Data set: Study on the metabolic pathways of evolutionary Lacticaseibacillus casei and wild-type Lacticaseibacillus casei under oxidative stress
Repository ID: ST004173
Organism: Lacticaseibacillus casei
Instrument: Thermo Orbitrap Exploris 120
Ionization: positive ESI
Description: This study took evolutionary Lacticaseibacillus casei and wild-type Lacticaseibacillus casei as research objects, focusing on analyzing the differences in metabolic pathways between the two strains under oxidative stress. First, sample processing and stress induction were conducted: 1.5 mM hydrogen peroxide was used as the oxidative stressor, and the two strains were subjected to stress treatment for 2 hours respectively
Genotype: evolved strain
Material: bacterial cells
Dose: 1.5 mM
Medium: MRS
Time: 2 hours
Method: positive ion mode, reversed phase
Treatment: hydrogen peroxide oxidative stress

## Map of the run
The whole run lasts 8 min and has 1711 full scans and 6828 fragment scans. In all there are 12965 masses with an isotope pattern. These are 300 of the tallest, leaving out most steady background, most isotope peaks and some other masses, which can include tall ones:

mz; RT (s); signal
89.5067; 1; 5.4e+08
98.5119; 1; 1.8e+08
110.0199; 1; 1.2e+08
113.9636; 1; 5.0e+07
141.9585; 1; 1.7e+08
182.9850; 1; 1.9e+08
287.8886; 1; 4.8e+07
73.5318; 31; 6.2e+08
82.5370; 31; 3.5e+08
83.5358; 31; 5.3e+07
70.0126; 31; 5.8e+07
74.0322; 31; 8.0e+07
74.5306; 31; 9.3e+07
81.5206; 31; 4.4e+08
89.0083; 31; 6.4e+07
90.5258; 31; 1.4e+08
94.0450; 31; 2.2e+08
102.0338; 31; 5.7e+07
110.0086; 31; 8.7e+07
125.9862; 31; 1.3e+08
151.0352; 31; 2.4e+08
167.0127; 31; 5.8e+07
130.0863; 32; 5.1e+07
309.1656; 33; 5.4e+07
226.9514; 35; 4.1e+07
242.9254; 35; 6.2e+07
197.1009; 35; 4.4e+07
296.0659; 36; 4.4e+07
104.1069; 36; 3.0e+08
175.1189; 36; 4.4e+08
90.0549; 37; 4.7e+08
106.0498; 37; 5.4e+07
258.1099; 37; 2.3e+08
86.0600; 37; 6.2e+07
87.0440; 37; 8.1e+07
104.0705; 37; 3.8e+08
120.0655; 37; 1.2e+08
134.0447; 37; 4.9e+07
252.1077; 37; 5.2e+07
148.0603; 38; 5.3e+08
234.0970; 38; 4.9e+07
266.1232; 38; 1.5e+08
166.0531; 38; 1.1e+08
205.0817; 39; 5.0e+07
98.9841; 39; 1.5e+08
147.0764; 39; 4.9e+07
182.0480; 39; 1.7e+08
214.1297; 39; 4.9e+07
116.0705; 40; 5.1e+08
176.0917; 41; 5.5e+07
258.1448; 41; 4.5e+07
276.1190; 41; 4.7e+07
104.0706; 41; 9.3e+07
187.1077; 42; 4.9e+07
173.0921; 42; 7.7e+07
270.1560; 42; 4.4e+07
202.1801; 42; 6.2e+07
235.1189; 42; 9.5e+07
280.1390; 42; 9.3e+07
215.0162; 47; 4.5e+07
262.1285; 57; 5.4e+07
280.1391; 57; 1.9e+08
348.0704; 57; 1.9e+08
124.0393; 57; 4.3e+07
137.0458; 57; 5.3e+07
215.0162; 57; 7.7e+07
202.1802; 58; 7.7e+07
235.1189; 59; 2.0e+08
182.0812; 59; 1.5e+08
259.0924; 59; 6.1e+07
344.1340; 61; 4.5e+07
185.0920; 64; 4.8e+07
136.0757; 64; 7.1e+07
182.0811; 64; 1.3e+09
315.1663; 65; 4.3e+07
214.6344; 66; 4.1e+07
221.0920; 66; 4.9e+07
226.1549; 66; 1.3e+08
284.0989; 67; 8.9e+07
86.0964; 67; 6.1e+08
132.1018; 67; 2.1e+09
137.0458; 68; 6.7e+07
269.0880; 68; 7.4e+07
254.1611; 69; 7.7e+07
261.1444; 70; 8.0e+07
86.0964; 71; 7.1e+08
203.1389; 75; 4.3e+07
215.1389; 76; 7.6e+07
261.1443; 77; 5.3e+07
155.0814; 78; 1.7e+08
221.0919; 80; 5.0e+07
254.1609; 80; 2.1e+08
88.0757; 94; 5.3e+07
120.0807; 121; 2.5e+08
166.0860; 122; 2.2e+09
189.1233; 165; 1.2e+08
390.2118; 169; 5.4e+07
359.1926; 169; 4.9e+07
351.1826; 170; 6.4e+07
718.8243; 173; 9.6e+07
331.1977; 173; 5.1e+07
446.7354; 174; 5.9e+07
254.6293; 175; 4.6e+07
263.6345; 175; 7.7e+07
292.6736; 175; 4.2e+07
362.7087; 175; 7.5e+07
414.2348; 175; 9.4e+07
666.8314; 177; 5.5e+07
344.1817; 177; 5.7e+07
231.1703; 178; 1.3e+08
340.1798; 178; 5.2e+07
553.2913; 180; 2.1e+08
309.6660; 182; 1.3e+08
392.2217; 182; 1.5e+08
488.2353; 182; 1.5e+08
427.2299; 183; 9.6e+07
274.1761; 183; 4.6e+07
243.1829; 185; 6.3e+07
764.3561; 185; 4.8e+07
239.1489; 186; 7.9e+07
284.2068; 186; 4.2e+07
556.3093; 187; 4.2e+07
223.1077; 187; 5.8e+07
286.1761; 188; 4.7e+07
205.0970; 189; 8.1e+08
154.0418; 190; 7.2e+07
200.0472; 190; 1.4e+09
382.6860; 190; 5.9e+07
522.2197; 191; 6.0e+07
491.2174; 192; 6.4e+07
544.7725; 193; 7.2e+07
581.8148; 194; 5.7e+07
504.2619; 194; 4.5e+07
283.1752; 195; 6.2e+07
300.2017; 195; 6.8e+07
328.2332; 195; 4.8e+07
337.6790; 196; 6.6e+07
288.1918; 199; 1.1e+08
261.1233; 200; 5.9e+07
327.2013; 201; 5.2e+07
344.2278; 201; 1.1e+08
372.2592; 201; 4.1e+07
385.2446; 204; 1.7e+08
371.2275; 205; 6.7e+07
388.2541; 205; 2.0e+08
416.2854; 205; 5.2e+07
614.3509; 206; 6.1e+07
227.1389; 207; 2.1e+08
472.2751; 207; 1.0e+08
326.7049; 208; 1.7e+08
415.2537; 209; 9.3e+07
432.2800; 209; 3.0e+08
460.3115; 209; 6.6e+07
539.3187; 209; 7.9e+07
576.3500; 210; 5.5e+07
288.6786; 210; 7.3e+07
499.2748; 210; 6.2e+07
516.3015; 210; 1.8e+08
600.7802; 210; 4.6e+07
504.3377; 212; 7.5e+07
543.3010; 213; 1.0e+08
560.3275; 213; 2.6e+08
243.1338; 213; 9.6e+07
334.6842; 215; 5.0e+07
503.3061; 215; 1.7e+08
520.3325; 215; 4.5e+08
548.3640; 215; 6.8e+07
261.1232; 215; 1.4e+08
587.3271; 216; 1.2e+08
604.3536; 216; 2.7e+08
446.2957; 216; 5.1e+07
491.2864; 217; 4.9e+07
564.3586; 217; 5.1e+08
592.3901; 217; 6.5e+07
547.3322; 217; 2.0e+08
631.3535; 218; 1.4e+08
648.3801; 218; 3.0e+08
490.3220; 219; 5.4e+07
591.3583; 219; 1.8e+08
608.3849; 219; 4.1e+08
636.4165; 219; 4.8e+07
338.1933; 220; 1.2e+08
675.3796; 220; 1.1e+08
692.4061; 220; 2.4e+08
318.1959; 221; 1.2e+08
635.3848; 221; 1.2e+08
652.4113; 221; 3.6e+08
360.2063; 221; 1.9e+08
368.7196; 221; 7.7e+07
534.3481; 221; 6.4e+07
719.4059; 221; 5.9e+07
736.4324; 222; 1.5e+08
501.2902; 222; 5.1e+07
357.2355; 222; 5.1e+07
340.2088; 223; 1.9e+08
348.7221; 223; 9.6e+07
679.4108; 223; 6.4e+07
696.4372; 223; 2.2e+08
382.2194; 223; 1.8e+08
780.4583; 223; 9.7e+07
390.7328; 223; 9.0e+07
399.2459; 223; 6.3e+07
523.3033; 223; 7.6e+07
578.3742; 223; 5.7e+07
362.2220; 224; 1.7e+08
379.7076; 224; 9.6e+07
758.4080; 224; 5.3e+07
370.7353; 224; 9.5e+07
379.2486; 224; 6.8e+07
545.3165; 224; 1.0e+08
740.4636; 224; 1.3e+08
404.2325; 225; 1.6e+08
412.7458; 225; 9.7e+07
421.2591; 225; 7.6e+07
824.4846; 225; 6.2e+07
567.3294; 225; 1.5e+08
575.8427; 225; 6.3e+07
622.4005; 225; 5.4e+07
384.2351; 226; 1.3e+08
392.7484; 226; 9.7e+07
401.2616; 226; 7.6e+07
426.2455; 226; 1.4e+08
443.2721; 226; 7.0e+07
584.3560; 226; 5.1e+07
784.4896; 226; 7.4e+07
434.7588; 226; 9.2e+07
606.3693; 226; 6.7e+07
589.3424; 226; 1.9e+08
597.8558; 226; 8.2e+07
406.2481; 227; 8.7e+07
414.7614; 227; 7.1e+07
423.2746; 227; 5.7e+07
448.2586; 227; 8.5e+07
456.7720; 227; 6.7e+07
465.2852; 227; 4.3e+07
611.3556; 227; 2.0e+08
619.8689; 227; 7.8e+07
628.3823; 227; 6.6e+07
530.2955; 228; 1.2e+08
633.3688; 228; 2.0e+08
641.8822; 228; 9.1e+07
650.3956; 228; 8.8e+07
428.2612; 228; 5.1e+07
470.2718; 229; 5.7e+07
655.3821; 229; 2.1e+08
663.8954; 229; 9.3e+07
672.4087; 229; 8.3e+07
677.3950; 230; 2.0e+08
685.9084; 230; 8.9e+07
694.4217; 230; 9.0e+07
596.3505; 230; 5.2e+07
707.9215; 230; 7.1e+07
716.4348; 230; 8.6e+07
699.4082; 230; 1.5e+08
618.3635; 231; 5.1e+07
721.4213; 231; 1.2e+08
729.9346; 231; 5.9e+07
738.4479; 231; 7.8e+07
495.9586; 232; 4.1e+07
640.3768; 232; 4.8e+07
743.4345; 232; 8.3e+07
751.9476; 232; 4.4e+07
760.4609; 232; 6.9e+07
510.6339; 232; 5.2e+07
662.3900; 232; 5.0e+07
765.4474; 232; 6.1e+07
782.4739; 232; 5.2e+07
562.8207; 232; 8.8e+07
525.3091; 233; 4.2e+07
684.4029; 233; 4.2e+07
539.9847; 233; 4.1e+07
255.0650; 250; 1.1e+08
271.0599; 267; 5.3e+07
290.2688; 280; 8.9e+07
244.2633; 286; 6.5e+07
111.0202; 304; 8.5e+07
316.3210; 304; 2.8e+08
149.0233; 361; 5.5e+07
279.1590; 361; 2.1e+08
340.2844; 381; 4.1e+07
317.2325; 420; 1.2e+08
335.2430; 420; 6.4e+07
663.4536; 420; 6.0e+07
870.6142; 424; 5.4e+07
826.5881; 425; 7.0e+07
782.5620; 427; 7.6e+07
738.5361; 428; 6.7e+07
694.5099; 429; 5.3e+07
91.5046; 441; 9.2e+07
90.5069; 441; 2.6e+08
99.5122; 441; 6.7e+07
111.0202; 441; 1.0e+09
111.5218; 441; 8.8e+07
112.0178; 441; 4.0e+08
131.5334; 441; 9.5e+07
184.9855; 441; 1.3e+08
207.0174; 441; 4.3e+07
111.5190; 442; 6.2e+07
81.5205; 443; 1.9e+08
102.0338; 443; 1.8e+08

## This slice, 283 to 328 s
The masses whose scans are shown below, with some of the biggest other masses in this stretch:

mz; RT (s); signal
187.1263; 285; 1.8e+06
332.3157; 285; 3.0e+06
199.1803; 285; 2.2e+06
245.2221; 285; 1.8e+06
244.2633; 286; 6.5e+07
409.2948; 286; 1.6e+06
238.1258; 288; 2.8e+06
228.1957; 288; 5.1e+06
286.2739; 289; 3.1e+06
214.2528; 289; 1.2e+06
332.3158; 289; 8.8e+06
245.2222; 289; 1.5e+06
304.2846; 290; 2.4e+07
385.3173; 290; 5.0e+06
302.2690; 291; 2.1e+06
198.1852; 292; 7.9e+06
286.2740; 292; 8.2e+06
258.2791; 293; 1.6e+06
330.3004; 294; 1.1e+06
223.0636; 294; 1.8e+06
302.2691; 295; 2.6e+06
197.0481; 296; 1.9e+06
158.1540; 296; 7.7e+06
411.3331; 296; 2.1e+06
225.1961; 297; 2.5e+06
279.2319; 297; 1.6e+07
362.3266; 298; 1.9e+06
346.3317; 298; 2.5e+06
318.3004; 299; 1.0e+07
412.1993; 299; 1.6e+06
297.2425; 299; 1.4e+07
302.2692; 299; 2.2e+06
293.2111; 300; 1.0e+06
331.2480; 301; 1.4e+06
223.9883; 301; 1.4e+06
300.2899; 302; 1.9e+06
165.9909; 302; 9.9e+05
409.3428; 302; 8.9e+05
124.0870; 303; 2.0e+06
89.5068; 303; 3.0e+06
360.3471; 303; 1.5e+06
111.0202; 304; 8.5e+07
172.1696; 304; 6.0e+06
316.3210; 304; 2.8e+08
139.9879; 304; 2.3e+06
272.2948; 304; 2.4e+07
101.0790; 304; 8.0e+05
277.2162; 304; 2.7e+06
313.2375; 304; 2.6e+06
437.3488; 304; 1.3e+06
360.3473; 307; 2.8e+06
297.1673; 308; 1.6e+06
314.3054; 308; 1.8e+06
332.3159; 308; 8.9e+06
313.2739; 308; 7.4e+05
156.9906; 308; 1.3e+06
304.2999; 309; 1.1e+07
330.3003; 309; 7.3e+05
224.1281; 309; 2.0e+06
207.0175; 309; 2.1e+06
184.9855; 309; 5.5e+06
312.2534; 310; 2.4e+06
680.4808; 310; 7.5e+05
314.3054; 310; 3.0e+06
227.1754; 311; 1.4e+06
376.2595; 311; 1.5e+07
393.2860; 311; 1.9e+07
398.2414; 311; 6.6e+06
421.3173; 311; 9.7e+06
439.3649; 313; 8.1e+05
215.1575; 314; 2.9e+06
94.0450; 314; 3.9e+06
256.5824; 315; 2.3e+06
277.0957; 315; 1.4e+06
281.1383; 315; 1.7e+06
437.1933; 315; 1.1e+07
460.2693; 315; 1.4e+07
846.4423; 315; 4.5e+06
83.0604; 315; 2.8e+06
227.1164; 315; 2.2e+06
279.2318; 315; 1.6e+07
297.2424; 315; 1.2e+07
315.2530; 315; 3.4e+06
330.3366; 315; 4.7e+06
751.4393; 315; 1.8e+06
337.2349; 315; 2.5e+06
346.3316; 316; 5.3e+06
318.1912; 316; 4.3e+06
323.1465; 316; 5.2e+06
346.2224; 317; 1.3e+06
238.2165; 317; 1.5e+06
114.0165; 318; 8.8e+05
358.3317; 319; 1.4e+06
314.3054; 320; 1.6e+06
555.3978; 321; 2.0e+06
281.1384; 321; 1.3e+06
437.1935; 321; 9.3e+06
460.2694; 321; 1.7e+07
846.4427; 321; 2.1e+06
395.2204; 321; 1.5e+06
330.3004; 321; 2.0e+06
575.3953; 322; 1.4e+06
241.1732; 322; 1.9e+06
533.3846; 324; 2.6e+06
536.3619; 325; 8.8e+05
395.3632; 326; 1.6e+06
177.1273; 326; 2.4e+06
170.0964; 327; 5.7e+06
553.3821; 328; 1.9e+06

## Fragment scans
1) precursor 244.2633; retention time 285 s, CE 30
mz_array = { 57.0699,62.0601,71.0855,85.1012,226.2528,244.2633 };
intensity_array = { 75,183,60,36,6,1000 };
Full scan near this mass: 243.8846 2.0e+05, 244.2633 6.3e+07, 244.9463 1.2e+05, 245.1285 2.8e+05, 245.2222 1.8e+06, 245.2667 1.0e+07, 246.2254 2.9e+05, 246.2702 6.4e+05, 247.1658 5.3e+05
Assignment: C15H34NO+; most likely C15H33NO as [M+H]+. No structure assigned.
Ranked candidates for C15H33NO [M+H]+: 2-(tridecan-2-ylamino)ethanol, CCCCCCCCCCCC(C)NCCO, p=0.16; not listed, p=0.84
Annotated peaks: m/z 57.0699 C4H9+; m/z 62.0601 C2H8NO+; m/z 71.0855 C5H11+; m/z 85.1012 C6H13+; m/z 244.2633 precursor

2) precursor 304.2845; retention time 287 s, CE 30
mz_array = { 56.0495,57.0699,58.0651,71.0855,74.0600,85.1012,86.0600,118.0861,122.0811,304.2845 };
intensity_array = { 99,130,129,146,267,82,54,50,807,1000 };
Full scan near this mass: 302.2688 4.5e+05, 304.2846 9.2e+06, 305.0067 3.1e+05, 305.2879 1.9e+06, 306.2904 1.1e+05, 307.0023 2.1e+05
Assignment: The ion is C17H38NO3+.
Annotated peaks: m/z 56.0495 C3H6N+; m/z 57.0699 C4H9+; m/z 58.0651 C3H8N+; m/z 71.0855 C5H11+; m/z 74.0600 C3H8NO+; m/z 85.1012 C6H13+; m/z 86.0600 C4H8NO+; m/z 118.0861 C5H12NO2+; m/z 122.0811 C4H12NO3+; m/z 304.2845 precursor

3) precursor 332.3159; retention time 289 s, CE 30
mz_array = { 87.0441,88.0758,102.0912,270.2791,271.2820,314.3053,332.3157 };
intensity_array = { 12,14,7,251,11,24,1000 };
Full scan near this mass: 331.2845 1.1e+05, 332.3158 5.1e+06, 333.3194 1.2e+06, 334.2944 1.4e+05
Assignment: C19H42NO3+; most likely C19H41NO3 as [M+H]+. No structure assigned.
Ranked candidates for C19H41NO3 [M+H]+: CCCCCCCCCCCCCN(CCO)CCOCCO (in silico), p=0.16; not listed, p=0.84
Annotated peaks: m/z 87.0441 C4H7O2+; m/z 88.0758 C4H10NO+; m/z 270.2791 C17H36NO+ (C2H6O2 lost); m/z 314.3053 C19H40NO2+ (H2O lost); m/z 332.3157 precursor

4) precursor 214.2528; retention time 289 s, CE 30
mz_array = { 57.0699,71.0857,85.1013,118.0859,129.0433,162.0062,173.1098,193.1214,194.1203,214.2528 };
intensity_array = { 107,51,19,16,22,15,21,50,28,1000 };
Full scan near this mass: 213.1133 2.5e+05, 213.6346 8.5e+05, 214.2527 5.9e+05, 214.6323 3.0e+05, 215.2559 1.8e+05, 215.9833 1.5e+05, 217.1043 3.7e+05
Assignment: The ion is C14H32N+. Class: Organonitrogen compounds.
Annotated peaks: m/z 57.0699 C4H9+; m/z 71.0857 C5H11+; m/z 85.1013 C6H13+; m/z 214.2528 precursor

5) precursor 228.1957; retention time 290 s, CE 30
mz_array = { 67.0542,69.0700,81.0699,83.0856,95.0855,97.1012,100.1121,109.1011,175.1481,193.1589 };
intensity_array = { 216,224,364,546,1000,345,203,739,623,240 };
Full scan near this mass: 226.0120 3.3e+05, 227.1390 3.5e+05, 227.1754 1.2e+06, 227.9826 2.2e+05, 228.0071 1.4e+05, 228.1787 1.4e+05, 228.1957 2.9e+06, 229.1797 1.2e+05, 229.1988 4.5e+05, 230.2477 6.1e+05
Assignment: The ion is C13H26NO2+. Class: Fatty Acyls.
Annotated peaks: m/z 67.0542 C5H7+; m/z 69.0700 C5H9+; m/z 81.0699 C6H9+; m/z 83.0856 C6H11+; m/z 95.0855 C7H11+; m/z 97.1012 C7H13+; m/z 100.1121 C6H14N+; m/z 109.1011 C8H13+; m/z 175.1481 C13H19+ (2 H2O + NH3 lost); m/z 193.1589 C13H21O+ (H2O + NH3 lost)

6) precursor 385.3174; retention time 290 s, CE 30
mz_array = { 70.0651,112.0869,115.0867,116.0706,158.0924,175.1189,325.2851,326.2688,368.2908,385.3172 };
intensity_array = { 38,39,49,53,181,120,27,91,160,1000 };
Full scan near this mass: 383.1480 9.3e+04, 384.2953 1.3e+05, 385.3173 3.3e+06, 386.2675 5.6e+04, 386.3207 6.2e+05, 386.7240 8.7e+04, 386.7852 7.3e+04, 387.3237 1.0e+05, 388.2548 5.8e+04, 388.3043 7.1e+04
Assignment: C20H41N4O3+; most likely C20H40N4O3 as [M+H]+. No structure assigned. Class: Carboxylic acids and derivatives.
Ranked candidates for C20H40N4O3 [M+H]+: C14:0 N-Acyl Arginine, CCCCCCCCCCCCCC(=O)NC(CCCN=C(N)N)C(=O)O, p=0.21; not listed, p=0.79
Annotated peaks: m/z 70.0651 C4H8N+; m/z 112.0869 C5H10N3+; m/z 115.0867 C5H11N2O+; m/z 116.0706 C5H10NO2+; m/z 158.0924 C6H12N3O2+; m/z 175.1189 C6H15N4O2+; m/z 325.2851 C19H37N2O2+ (CH4N2O lost); m/z 326.2688 C19H36NO3+ (CH5N3 lost); m/z 368.2908 C20H38N3O3+ (NH3 lost); m/z 385.3172 precursor

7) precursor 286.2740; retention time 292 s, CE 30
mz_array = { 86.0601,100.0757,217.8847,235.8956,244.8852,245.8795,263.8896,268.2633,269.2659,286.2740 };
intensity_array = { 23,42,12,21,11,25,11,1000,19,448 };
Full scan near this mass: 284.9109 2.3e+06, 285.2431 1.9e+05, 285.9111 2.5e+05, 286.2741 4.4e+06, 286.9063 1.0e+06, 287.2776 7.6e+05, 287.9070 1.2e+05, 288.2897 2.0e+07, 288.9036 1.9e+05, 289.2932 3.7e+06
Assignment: C17H36NO2+; most likely C17H35NO2 as [M+H]+. No structure assigned.
Annotated peaks: m/z 100.0757 C5H10NO+; m/z 268.2633 C17H34NO+ (H2O lost); m/z 286.2740 precursor

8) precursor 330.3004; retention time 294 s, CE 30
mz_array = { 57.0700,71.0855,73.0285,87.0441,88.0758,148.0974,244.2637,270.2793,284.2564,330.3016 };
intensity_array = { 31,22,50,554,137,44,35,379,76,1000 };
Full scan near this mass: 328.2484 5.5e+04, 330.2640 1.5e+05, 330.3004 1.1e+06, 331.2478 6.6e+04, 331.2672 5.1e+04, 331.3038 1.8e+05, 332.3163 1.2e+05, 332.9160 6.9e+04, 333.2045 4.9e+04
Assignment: The ion is C19H40NO3+.
Ranked candidates for C19H39NO3 [M+H]+: CCCCCCCCCCCCCN(CCO)CCOC(C)=O (in silico), p=0.14; not listed, p=0.86
Annotated peaks: m/z 57.0700 C4H9+; m/z 71.0855 C5H11+; m/z 73.0285 C3H5O2+; m/z 87.0441 C4H7O2+; m/z 88.0758 C4H10NO+; m/z 148.0974 C6H14NO3+; m/z 244.2637 C15H34NO+ (C4H6O2 lost); m/z 270.2793 C17H36NO+ (C2H4O2 lost); m/z 330.3016 precursor

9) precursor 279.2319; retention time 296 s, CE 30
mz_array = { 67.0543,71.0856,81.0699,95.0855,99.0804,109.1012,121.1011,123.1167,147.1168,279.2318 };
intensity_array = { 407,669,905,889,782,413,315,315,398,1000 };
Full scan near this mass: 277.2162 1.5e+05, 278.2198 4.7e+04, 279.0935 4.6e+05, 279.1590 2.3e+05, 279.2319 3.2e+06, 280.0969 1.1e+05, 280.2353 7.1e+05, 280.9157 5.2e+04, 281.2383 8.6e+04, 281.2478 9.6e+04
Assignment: The ion is C18H31O2+. Class: Fatty Acyls.
Annotated peaks: m/z 67.0543 C5H7+; m/z 71.0856 C5H11+; m/z 81.0699 C6H9+; m/z 95.0855 C7H11+; m/z 99.0804 C6H11O+; m/z 109.1012 C8H13+; m/z 121.1011 C9H13+; m/z 123.1167 C9H15+; m/z 147.1168 C11H15+; m/z 279.2318 precursor

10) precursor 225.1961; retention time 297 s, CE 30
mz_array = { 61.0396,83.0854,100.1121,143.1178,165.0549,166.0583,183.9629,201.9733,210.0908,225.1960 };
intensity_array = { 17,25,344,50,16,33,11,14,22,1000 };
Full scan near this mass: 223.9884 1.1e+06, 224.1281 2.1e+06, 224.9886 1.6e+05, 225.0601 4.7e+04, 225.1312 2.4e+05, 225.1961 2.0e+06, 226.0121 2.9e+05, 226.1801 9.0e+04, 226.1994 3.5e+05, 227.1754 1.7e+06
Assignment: Best structure, with high confidence: Dicyclohexylurea, O=C(NC1CCCCC1)NC1CCCCC1 (C13H24N2O, [M+H]+). Class: Organic carbonic acids and derivatives.
Ranked candidates for C13H24N2O [M+H]+: Dicyclohexylurea, O=C(NC1CCCCC1)NC1CCCCC1, p=0.94; not listed, p=0.06
Annotated peaks: m/z 83.0854 C6H11+; m/z 100.1121 C6H14N+; m/z 143.1178 C7H15N2O+ (C6H10 lost); m/z 225.1960 precursor

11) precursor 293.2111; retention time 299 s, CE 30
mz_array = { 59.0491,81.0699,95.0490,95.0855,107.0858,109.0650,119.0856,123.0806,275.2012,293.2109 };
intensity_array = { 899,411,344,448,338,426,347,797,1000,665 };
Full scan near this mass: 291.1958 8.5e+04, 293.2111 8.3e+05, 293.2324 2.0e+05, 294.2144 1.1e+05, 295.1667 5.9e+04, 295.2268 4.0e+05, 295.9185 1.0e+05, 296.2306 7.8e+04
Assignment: The ion is C18H29O3+.
Annotated peaks: m/z 59.0491 C3H7O+; m/z 81.0699 C6H9+; m/z 95.0490 C6H7O+; m/z 95.0855 C7H11+; m/z 107.0858 C8H11+; m/z 109.0650 C7H9O+; m/z 119.0856 C9H11+; m/z 123.0806 C8H11O+; m/z 275.2012 C18H27O2+ (H2O lost); m/z 293.2109 precursor

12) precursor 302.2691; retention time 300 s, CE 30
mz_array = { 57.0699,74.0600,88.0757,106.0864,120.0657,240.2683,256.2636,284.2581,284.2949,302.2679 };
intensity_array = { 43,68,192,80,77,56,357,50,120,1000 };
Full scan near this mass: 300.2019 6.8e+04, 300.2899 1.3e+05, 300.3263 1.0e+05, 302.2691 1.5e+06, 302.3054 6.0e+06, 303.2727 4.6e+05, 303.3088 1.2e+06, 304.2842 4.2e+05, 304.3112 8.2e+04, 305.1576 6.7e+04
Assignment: C17H36NO3+; most likely C17H35NO3 as [M+H]+. No structure assigned. Class: Carboxylic acids and derivatives.
Annotated peaks: m/z 57.0699 C4H9+; m/z 74.0600 C3H8NO+; m/z 88.0757 C4H10NO+; m/z 106.0864 C4H12NO2+; m/z 120.0657 C4H10NO3+; m/z 240.2683 C16H34N+ (CH2O3 lost); m/z 256.2636 C16H34NO+ (CH2O2 lost); m/z 284.2581 C17H34NO2+ (H2O lost); m/z 302.2679 precursor

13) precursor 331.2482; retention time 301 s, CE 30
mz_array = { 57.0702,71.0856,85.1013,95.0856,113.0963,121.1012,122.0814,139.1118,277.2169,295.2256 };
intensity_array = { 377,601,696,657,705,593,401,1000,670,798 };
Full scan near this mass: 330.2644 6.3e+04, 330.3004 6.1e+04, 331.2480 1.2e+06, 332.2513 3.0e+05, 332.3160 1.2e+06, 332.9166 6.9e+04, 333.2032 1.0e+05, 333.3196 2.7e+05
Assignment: C18H35O5+; most likely C18H34O5 as [M+H]+. No structure assigned. Class: Fatty Acyls.
Annotated peaks: m/z 57.0702 C4H9+; m/z 71.0856 C5H11+; m/z 85.1013 C6H13+; m/z 95.0856 C7H11+; m/z 113.0963 C7H13O+; m/z 121.1012 C9H13+; m/z 139.1118 C9H15O+; m/z 277.2169 C18H29O2+ (3 H2O lost)

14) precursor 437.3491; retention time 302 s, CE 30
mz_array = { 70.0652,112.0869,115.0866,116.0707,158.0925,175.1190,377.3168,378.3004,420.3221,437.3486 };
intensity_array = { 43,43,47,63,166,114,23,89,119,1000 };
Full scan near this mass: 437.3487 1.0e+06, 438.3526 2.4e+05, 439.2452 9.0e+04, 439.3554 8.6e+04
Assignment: C24H45N4O3+; most likely C24H44N4O3 as [M+H]+. No structure assigned. Class: Carboxylic acids and derivatives.
Annotated peaks: m/z 70.0652 C4H8N+; m/z 112.0869 C5H10N3+; m/z 115.0866 C5H11N2O+; m/z 116.0707 C5H10NO2+; m/z 158.0925 C6H12N3O2+; m/z 175.1190 C6H15N4O2+; m/z 377.3168 C23H41N2O2+ (CH4N2O lost); m/z 378.3004 C23H40NO3+ (CH5N3 lost); m/z 420.3221 C24H42N3O3+ (NH3 lost); m/z 437.3486 precursor

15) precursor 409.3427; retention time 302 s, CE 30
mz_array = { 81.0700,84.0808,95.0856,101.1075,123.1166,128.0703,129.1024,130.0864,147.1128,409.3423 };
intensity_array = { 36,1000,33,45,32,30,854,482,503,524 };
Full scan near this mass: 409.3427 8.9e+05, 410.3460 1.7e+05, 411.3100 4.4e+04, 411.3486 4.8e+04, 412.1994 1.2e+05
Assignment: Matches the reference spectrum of FA 18:2 amide of lysine: C24H44N2O3, ion [M+H]+. Belongs to N-acyl amide.
Annotated peaks: m/z 81.0700 C6H9+; m/z 84.0808 C5H10N+; m/z 95.0856 C7H11+; m/z 101.1075 C5H13N2+; m/z 123.1166 C9H15+; m/z 128.0703 C6H10NO2+; m/z 129.1024 C6H13N2O+; m/z 130.0864 C6H12NO2+; m/z 147.1128 C6H15N2O2+; m/z 409.3423 precursor

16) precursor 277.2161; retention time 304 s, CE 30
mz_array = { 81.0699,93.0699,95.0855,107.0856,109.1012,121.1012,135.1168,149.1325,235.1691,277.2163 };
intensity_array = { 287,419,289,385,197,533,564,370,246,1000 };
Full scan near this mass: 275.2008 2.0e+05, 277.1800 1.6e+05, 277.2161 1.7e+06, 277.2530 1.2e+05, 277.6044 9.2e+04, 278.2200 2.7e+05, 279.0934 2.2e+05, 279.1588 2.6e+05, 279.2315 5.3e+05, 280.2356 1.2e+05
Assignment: The ion is C18H29O2+.
Annotated peaks: m/z 81.0699 C6H9+; m/z 93.0699 C7H9+; m/z 95.0855 C7H11+; m/z 107.0856 C8H11+; m/z 109.1012 C8H13+; m/z 121.1012 C9H13+; m/z 135.1168 C10H15+; m/z 149.1325 C11H17+; m/z 235.1691 C15H23O2+ (C3H6 lost); m/z 277.2163 precursor

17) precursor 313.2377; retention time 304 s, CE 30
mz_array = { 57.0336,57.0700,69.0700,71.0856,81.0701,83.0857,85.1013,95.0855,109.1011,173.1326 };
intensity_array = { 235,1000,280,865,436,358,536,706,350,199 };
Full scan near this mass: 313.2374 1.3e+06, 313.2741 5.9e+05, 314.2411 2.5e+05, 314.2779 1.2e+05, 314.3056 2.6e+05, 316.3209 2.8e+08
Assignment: The ion is C18H33O4+.
Annotated peaks: m/z 57.0336 C3H5O+; m/z 57.0700 C4H9+; m/z 69.0700 C5H9+; m/z 71.0856 C5H11+; m/z 81.0701 C6H9+; m/z 83.0857 C6H11+; m/z 85.1013 C6H13+; m/z 95.0855 C7H11+; m/z 109.1011 C8H13+

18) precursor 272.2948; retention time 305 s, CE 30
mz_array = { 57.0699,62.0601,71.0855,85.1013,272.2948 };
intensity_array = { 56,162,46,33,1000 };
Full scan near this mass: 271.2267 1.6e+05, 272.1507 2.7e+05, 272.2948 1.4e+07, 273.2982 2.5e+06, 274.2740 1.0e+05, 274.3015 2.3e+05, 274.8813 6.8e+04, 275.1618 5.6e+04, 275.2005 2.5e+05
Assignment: C17H38NO+; most likely C17H37NO as [M+H]+. No structure assigned.
Ranked candidates for C17H37NO [M+H]+: CCCCCCCCCCCCCC(C)NCCO (in silico), p=0.12; 2-pentadecoxyethanamine, CCCCCCCCCCCCCCCOCCN, p=0.10; not listed, p=0.78
Annotated peaks: m/z 57.0699 C4H9+; m/z 62.0601 C2H8NO+; m/z 71.0855 C5H11+; m/z 85.1013 C6H13+; m/z 272.2948 precursor

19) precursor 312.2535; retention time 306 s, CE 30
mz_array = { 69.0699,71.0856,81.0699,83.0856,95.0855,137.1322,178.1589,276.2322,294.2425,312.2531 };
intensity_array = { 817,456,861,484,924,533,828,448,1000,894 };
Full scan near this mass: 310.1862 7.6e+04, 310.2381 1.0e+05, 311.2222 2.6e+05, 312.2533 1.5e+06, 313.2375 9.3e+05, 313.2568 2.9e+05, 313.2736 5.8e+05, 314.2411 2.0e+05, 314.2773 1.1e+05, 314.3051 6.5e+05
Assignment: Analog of FA 16:1; mass difference +57.0215, +C2H3NO. 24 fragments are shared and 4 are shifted. So [M+H]+ of C18H33NO3. The scaffold is a hypothesis.
Annotated peaks: m/z 69.0699 C5H9+; m/z 71.0856 C5H11+; m/z 81.0699 C6H9+; m/z 83.0856 C6H11+; m/z 95.0855 C7H11+; m/z 137.1322 C10H17+; m/z 276.2322 C18H30NO+ (2 H2O lost); m/z 294.2425 C18H32NO2+ (H2O lost); m/z 312.2531 precursor

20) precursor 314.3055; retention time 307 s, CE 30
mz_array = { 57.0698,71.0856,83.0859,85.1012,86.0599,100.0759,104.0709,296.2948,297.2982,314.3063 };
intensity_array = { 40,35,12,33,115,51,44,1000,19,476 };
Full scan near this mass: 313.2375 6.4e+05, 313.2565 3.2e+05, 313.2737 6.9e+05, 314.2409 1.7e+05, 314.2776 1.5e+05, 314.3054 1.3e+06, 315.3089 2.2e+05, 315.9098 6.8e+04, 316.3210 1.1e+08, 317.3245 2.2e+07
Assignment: C19H40NO2+; most likely C19H39NO2 as [M+H]+. No structure assigned.
Annotated peaks: m/z 57.0698 C4H9+; m/z 86.0599 C4H8NO+; m/z 100.0759 C5H10NO+; m/z 104.0709 C4H10NO2+; m/z 296.2948 C19H38NO+ (H2O lost); m/z 314.3063 precursor

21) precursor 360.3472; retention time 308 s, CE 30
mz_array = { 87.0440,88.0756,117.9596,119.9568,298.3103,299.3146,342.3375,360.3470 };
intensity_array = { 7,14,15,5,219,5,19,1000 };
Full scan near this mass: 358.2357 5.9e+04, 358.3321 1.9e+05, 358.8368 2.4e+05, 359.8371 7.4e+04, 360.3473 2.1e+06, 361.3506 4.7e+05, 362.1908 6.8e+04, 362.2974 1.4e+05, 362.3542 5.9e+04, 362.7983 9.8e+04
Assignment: C21H46NO3+; most likely C21H45NO3 as [M+H]+. No structure assigned.
Ranked candidates for C21H45NO3 [M+H]+: CCCCCCCCCCCCCCCN(CCO)CCOCCO (in silico), p=0.21; not listed, p=0.79
Annotated peaks: m/z 88.0756 C4H10NO+; m/z 298.3103 C19H40NO+ (C2H6O2 lost); m/z 342.3375 C21H44NO2+ (H2O lost); m/z 360.3470 precursor

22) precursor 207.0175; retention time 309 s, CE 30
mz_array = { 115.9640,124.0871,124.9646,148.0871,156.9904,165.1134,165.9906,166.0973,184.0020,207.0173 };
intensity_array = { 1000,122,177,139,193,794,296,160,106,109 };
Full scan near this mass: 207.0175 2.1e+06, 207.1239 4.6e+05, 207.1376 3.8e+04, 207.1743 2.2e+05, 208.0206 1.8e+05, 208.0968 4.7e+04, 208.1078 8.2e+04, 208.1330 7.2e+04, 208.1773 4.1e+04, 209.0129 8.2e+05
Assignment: No annotation.

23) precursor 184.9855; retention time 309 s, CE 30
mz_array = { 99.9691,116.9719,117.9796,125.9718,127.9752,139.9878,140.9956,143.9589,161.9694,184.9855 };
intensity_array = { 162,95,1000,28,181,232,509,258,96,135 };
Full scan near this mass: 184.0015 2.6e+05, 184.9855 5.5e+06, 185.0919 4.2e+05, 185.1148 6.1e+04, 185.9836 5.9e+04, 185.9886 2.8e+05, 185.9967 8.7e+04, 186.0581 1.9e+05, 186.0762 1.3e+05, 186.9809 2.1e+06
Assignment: Likely inorganic or metal-containing ion.

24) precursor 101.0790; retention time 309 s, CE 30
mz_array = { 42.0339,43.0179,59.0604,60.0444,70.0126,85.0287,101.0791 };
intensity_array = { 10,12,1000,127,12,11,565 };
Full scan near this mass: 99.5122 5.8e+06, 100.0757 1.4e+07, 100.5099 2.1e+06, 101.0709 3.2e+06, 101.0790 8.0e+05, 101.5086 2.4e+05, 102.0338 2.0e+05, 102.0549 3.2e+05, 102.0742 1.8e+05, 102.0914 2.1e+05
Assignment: Not annotated. The spectrum may be mixed.

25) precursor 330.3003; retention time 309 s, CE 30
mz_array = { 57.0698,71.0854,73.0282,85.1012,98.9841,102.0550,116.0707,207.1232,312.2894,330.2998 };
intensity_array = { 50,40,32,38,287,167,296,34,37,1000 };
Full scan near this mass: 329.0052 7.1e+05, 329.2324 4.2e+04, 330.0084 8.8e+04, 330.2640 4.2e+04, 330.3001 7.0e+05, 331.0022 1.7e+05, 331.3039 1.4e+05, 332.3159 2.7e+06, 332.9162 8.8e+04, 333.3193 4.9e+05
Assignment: Tentatively CCCCCCCCCCCCCCCNC(C(=O)O)C(C)O or a related isomer (C19H39NO3, [M+H]+).
Annotated peaks: m/z 57.0698 C4H9+; m/z 71.0854 C5H11+; m/z 73.0282 C3H5O2+; m/z 85.1012 C6H13+; m/z 102.0550 C4H8NO2+; m/z 116.0707 C5H10NO2+; m/z 312.2894 C19H38NO2+ (H2O lost); m/z 330.2998 precursor

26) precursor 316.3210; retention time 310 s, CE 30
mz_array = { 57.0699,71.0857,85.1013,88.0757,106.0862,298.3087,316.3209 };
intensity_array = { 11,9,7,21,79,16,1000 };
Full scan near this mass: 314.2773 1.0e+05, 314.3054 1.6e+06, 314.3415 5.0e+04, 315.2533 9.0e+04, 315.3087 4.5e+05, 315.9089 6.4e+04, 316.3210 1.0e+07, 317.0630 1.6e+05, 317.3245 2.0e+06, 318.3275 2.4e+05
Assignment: Tentatively 2-[2-hydroxyethyl(pentadecyl)amino]ethanol, CCCCCCCCCCCCCCCN(CCO)CCO or a related isomer (C19H41NO2, [M+H]+).
Annotated peaks: m/z 57.0699 C4H9+; m/z 71.0857 C5H11+; m/z 85.1013 C6H13+; m/z 88.0757 C4H10NO+; m/z 106.0862 C4H12NO2+; m/z 316.3209 precursor

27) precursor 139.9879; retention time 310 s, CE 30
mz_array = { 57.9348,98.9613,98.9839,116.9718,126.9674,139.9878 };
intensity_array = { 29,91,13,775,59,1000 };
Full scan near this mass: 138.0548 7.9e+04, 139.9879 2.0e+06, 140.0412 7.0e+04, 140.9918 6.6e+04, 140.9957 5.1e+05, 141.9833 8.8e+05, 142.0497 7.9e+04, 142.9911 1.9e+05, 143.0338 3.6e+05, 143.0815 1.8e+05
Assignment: Likely inorganic or metal-containing ion.

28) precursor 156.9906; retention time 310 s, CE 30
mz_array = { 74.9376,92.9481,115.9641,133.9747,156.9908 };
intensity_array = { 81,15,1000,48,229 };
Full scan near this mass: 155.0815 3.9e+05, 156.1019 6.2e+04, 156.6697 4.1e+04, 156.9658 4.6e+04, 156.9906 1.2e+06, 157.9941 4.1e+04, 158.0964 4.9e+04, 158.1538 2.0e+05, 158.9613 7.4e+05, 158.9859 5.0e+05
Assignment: Likely inorganic or metal-containing ion.

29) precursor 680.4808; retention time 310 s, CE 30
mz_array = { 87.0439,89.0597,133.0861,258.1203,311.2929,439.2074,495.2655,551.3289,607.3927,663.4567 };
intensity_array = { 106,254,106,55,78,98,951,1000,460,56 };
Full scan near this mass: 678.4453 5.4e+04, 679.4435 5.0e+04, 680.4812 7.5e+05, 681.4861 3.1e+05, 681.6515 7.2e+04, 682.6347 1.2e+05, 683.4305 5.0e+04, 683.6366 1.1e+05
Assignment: Tentatively Tris(2,4-di-tert-butylphenyl)phosphate, CC(C)(C)c1ccc(OP(=O)(Oc2ccc(C(C)(C)C)cc2C(C)(C)C)Oc2ccc(C(C)(C)C)cc2C(C)(C)C)c(C(C)(C)C)c1 (C42H63O4P, [M+NH4]+). Class: Organic phosphoric acids and derivatives.
Ranked candidates for C42H63O4P [M+NH4]+: Tris(2,4-di-tert-butylphenyl)phosphate, CC(C)(C)c1ccc(OP(=O)(Oc2ccc(C(C)(C)C)cc2C(C)(C)C)Oc2ccc(C(C)(C)C)cc2C(C)(C)C)c(C(C)(C)C)c1, p=0.62; not listed, p=0.38
Annotated peaks: m/z 495.2655 C30H40O4P+; m/z 551.3289 C34H48O4P+

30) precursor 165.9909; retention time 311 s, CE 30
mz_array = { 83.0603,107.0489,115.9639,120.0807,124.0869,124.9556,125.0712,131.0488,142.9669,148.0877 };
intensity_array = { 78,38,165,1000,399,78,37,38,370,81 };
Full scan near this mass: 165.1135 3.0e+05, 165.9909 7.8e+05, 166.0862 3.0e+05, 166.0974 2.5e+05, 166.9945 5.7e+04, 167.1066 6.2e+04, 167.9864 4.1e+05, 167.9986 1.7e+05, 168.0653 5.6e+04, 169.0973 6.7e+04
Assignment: Unassigned.

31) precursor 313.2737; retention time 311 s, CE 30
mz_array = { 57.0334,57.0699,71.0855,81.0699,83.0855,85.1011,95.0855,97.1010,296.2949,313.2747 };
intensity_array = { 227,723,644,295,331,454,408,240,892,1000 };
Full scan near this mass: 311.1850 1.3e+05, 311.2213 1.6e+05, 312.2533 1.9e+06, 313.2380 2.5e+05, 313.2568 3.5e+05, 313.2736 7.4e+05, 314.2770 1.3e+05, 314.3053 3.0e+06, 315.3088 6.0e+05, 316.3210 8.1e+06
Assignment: The ion is C19H37O3+. Class: Glycerolipids.
Annotated peaks: m/z 57.0334 C3H5O+; m/z 57.0699 C4H9+; m/z 71.0855 C5H11+; m/z 81.0699 C6H9+; m/z 83.0855 C6H11+; m/z 85.1011 C6H13+; m/z 95.0855 C7H11+; m/z 97.1010 C7H13+; m/z 313.2747 precursor

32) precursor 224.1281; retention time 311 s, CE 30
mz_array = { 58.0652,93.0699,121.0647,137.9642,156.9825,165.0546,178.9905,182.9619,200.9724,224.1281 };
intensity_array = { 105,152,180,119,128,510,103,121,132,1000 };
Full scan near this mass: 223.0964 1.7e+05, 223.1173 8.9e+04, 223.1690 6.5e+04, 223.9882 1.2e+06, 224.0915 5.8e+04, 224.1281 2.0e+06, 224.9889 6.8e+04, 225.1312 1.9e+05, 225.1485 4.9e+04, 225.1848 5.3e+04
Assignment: The ion is C12H18NO3+. This scan alone may not settle the call.
Annotated peaks: m/z 58.0652 C3H8N+; m/z 93.0699 C7H9+; m/z 121.0647 C8H9O+; m/z 165.0546 C9H9O3+ (C3H9N lost); m/z 224.1281 precursor

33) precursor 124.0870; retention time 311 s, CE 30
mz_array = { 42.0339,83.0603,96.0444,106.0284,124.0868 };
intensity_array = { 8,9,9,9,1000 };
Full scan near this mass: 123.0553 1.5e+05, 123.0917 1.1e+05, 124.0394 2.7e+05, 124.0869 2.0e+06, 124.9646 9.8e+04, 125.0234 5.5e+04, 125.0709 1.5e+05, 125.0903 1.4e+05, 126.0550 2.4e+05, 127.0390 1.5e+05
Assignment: The ion is C6H10N3+.

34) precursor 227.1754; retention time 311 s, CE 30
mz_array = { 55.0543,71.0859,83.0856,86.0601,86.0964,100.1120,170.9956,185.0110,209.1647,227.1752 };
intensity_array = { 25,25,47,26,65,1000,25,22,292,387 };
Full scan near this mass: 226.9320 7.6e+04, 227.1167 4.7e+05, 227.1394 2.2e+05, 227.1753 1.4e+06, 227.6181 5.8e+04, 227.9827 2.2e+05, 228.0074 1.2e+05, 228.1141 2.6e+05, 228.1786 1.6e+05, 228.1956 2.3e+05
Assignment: Tentatively 1,8-diazacyclotetradecane-2,7-dione, O=C1CCCCC(=O)NCCCCCCN1 (C12H22N2O2, [M+H]+).
Ranked candidates for C12H22N2O2 [M+H]+: 1,8-diazacyclotetradecane-2,7-dione, O=C1CCCCC(=O)NCCCCCCN1, p=0.51; not listed, p=0.49
Annotated peaks: m/z 83.0856 C6H11+; m/z 86.0964 C5H12N+; m/z 100.1120 C6H14N+; m/z 209.1647 C12H21N2O+ (H2O lost); m/z 227.1752 precursor

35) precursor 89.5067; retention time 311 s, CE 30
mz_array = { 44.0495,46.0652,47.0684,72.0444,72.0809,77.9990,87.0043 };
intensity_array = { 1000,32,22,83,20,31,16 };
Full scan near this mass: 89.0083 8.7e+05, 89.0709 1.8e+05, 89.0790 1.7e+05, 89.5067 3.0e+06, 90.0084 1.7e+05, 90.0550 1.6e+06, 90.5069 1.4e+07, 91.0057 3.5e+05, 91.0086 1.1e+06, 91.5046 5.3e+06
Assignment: Unknown. The spectrum may be mixed.

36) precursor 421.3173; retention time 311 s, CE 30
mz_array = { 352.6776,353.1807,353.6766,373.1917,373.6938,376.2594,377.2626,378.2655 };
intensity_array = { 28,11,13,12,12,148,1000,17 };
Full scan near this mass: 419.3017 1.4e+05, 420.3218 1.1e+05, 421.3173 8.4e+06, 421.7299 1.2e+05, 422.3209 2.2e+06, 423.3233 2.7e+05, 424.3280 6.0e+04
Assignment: Ion formula probably C23H41N4O3+. This scan alone may not settle the call. Much of the strong signal is not assigned to this ion.

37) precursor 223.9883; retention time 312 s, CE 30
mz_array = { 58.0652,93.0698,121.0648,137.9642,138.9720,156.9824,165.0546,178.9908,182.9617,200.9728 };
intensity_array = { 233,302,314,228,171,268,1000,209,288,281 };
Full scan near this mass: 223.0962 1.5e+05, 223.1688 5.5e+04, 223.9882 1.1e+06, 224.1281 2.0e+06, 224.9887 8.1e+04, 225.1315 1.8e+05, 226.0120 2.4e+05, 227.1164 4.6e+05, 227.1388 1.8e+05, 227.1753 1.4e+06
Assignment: Likely iron adduct ion: FeC7H8N2O3+. The spectrum may be mixed.

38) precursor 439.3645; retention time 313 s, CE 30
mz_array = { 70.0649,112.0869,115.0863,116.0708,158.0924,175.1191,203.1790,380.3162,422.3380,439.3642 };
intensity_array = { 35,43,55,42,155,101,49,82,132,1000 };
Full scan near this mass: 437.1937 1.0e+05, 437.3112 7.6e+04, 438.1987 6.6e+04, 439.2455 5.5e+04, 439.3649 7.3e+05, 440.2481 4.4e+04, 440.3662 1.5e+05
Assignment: A weak lead: FA 18:1 amide of arginine, C24H46N4O3, [M+H]+.
Annotated peaks: m/z 70.0649 C4H8N+; m/z 112.0869 C5H10N3+; m/z 115.0863 C5H11N2O+; m/z 116.0708 C5H10NO2+; m/z 158.0924 C6H12N3O2+; m/z 175.1191 C6H15N4O2+; m/z 203.1790 C15H23+; m/z 380.3162 C23H42NO3+ (CH5N3 lost); m/z 422.3380 C24H44N3O3+ (NH3 lost); m/z 439.3642 precursor

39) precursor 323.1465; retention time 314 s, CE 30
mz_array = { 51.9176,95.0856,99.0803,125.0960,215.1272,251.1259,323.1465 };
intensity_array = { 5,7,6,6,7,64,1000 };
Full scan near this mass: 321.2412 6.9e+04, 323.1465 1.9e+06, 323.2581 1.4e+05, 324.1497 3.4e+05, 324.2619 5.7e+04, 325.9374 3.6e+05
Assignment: Ion formula probably C15H24NaO6+.
Annotated peaks: m/z 95.0856 C7H11+; m/z 99.0803 C6H11O+; m/z 125.0960 C8H13O+; m/z 215.1272 C11H19O4+; m/z 251.1259 C12H20NaO4+ (C3H4O2 lost); m/z 323.1465 precursor

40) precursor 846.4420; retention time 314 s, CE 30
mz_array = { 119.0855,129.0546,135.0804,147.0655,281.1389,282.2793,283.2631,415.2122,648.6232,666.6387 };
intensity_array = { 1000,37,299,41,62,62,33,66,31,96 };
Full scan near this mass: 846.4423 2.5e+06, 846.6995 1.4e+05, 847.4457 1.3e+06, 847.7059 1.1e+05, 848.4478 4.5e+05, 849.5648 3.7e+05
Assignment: Ion formula probably C48H64NO12+. Another ion of the same compound would help confirm this.
Annotated peaks: m/z 119.0855 C9H11+; m/z 135.0804 C9H11O+; m/z 147.0655 C6H11O4+; m/z 281.1389 C15H21O5+; m/z 282.2793 C18H36NO+; m/z 415.2122 C24H31O6+

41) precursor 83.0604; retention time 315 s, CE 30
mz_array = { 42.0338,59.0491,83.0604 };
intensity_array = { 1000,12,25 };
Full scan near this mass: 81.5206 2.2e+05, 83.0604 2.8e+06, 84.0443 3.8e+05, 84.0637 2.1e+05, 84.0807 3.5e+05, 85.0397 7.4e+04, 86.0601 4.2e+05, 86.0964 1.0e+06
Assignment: The ion is C4H7N2+.
Annotated peaks: m/z 42.0338 C2H4N+ (C2H3N lost); m/z 83.0604 precursor

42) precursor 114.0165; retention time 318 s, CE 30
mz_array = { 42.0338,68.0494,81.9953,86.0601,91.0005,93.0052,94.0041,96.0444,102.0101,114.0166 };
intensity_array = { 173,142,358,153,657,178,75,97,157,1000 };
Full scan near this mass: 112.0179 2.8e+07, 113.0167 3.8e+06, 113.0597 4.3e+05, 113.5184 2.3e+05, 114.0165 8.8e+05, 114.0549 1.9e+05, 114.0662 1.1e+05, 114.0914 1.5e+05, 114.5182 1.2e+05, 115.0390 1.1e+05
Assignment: Low-mass fragments fit 42.0338 C2H4N+. The spectrum may be mixed.

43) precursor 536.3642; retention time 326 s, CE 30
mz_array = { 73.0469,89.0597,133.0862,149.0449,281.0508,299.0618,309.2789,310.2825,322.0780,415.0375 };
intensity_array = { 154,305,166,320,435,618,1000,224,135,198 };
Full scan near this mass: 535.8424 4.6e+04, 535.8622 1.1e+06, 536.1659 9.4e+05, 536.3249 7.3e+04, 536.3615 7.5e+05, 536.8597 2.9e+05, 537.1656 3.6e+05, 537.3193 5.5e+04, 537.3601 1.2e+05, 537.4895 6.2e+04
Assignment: Low-mass fragments fit 133.0862 C6H13O3+, 89.0597 C4H9O2+. Possible markers: 133.0862 (polyethylene glycol unit), 89.0597 (polyethylene glycol unit). The spectrum may be mixed.

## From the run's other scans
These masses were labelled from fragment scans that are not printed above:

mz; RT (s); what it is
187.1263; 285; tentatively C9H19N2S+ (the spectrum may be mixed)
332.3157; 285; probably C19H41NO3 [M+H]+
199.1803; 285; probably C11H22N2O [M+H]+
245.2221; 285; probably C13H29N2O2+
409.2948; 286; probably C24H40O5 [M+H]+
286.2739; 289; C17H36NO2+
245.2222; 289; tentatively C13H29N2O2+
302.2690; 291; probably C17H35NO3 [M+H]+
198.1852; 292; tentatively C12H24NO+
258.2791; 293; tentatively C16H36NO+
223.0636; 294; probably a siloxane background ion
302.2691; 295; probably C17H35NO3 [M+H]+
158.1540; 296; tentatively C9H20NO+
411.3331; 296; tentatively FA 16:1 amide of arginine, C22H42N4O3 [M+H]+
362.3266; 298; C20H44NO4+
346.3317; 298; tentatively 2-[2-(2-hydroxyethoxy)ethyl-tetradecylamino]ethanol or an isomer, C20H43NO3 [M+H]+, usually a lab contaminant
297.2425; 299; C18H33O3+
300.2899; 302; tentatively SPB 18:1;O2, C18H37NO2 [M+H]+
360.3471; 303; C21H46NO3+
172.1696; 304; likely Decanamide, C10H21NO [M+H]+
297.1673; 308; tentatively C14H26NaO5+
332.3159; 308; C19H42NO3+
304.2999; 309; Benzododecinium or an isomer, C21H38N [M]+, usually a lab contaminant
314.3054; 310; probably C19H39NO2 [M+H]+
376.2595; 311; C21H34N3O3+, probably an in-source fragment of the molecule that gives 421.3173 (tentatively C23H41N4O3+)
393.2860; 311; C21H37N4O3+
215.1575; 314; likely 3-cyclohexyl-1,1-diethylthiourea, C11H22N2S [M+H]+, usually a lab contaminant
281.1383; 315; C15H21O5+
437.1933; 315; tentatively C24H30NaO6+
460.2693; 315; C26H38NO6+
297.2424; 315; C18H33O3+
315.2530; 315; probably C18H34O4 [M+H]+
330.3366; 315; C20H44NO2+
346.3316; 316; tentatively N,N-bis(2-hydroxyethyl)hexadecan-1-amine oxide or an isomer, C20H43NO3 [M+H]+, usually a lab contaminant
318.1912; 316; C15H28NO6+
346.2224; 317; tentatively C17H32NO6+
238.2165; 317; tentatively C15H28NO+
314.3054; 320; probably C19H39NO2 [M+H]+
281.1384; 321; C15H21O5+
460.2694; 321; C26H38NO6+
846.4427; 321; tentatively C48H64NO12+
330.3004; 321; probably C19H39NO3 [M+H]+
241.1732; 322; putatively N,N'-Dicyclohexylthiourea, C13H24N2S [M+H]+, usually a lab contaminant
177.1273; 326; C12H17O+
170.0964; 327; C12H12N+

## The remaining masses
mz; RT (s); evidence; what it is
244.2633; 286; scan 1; probably C15H33NO [M+H]+
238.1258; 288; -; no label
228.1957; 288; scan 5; C13H26NO2+
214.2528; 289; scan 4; C14H32N+
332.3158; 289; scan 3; probably C19H41NO3 [M+H]+
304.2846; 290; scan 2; C17H38NO3+
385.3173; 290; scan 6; probably C20H40N4O3 [M+H]+
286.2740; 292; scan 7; probably C17H35NO2 [M+H]+
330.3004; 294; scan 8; C19H40NO3+
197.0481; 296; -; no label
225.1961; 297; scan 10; Dicyclohexylurea, C13H24N2O [M+H]+, usually a lab contaminant
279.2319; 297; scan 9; C18H31O2+
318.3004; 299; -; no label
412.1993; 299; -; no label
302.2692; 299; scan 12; probably C17H35NO3 [M+H]+
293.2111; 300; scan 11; C18H29O3+
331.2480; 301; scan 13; probably C18H34O5 [M+H]+
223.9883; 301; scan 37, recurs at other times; probably an iron adduct ion (perhaps background, or a peak's tail)
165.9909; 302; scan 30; no label
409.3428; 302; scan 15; putatively FA 18:2 amide of lysine, C24H44N2O3 [M+H]+
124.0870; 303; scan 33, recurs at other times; probably C6H10N3+ (perhaps background, or a peak's tail)
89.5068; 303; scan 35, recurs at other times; no label (perhaps background, or a peak's tail)
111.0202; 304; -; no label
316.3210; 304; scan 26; tentatively 2-[2-hydroxyethyl(pentadecyl)amino]ethanol or an isomer, C19H41NO2 [M+H]+, usually a lab contaminant
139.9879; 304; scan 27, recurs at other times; probably an inorganic or metal-containing ion (perhaps background, or a peak's tail)
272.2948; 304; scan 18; probably C17H37NO [M+H]+
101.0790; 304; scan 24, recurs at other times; no label (perhaps background, or a peak's tail)
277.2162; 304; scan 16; C18H29O2+
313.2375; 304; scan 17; C18H33O4+
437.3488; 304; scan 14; probably C24H44N4O3 [M+H]+
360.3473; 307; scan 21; probably C21H45NO3 [M+H]+
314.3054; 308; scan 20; probably C19H39NO2 [M+H]+
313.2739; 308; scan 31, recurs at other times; C19H37O3+ (perhaps background, or a peak's tail)
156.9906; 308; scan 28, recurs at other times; probably an inorganic or metal-containing ion (perhaps background, or a peak's tail)
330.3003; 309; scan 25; tentatively CCCCCCCCCCCCCCCNC(C(=O)O)C(C)O or an isomer, C19H39NO3 [M+H]+
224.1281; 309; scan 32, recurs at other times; probably C12H18NO3+ (perhaps background, or a peak's tail)
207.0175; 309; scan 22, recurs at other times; no label (perhaps background, or a peak's tail)
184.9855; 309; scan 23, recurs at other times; probably an inorganic or metal-containing ion (perhaps background, or a peak's tail)
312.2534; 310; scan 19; probably C18H33NO3 [M+H]+
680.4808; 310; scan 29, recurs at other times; tentatively Tris(2,4-di-tert-butylphenyl)phosphate, C42H63O4P [M+NH4]+, usually a lab contaminant (perhaps background, or a peak's tail)
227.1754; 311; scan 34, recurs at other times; tentatively 1,8-diazacyclotetradecane-2,7-dione, C12H22N2O2 [M+H]+, usually a lab contaminant (perhaps background, or a peak's tail)
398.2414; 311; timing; probably [M+Na]+ of the molecule that gives 393.2860 (C21H33N3O3)
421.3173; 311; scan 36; tentatively C23H41N4O3+ (the spectrum may be mixed)
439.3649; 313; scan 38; tentatively FA 18:1 amide of arginine, C24H46N4O3 [M+H]+
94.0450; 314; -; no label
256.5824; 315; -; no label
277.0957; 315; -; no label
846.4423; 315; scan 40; tentatively C48H64NO12+
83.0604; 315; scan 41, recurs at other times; C4H7N2+ (perhaps background, or a peak's tail)
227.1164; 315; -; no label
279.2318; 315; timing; probably [M+H-2H2O]+ of the molecule that gives 315.2530 (C18H34O4)
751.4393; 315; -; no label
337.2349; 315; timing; probably [M+Na]+ of the molecule that gives 315.2530 (C18H34O4)
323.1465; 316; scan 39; tentatively C15H24NaO6+
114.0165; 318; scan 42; no label
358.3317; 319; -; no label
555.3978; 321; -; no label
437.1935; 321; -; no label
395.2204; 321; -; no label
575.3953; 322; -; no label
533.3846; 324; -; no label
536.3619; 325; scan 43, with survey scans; probably an isotope peak of 535.8623
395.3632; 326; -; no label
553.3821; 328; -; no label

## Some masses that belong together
- At 311 s, 2 masses probably come from one molecule, C21H33N3O3: 393.2860 [M+NH4]+ and 398.2414 [M+Na]+.
- At 315 s, 3 masses probably come from one molecule, C18H34O4: 315.2530 [M+H]+, 337.2349 [M+Na]+ and 279.2318 [M+H-2H2O]+.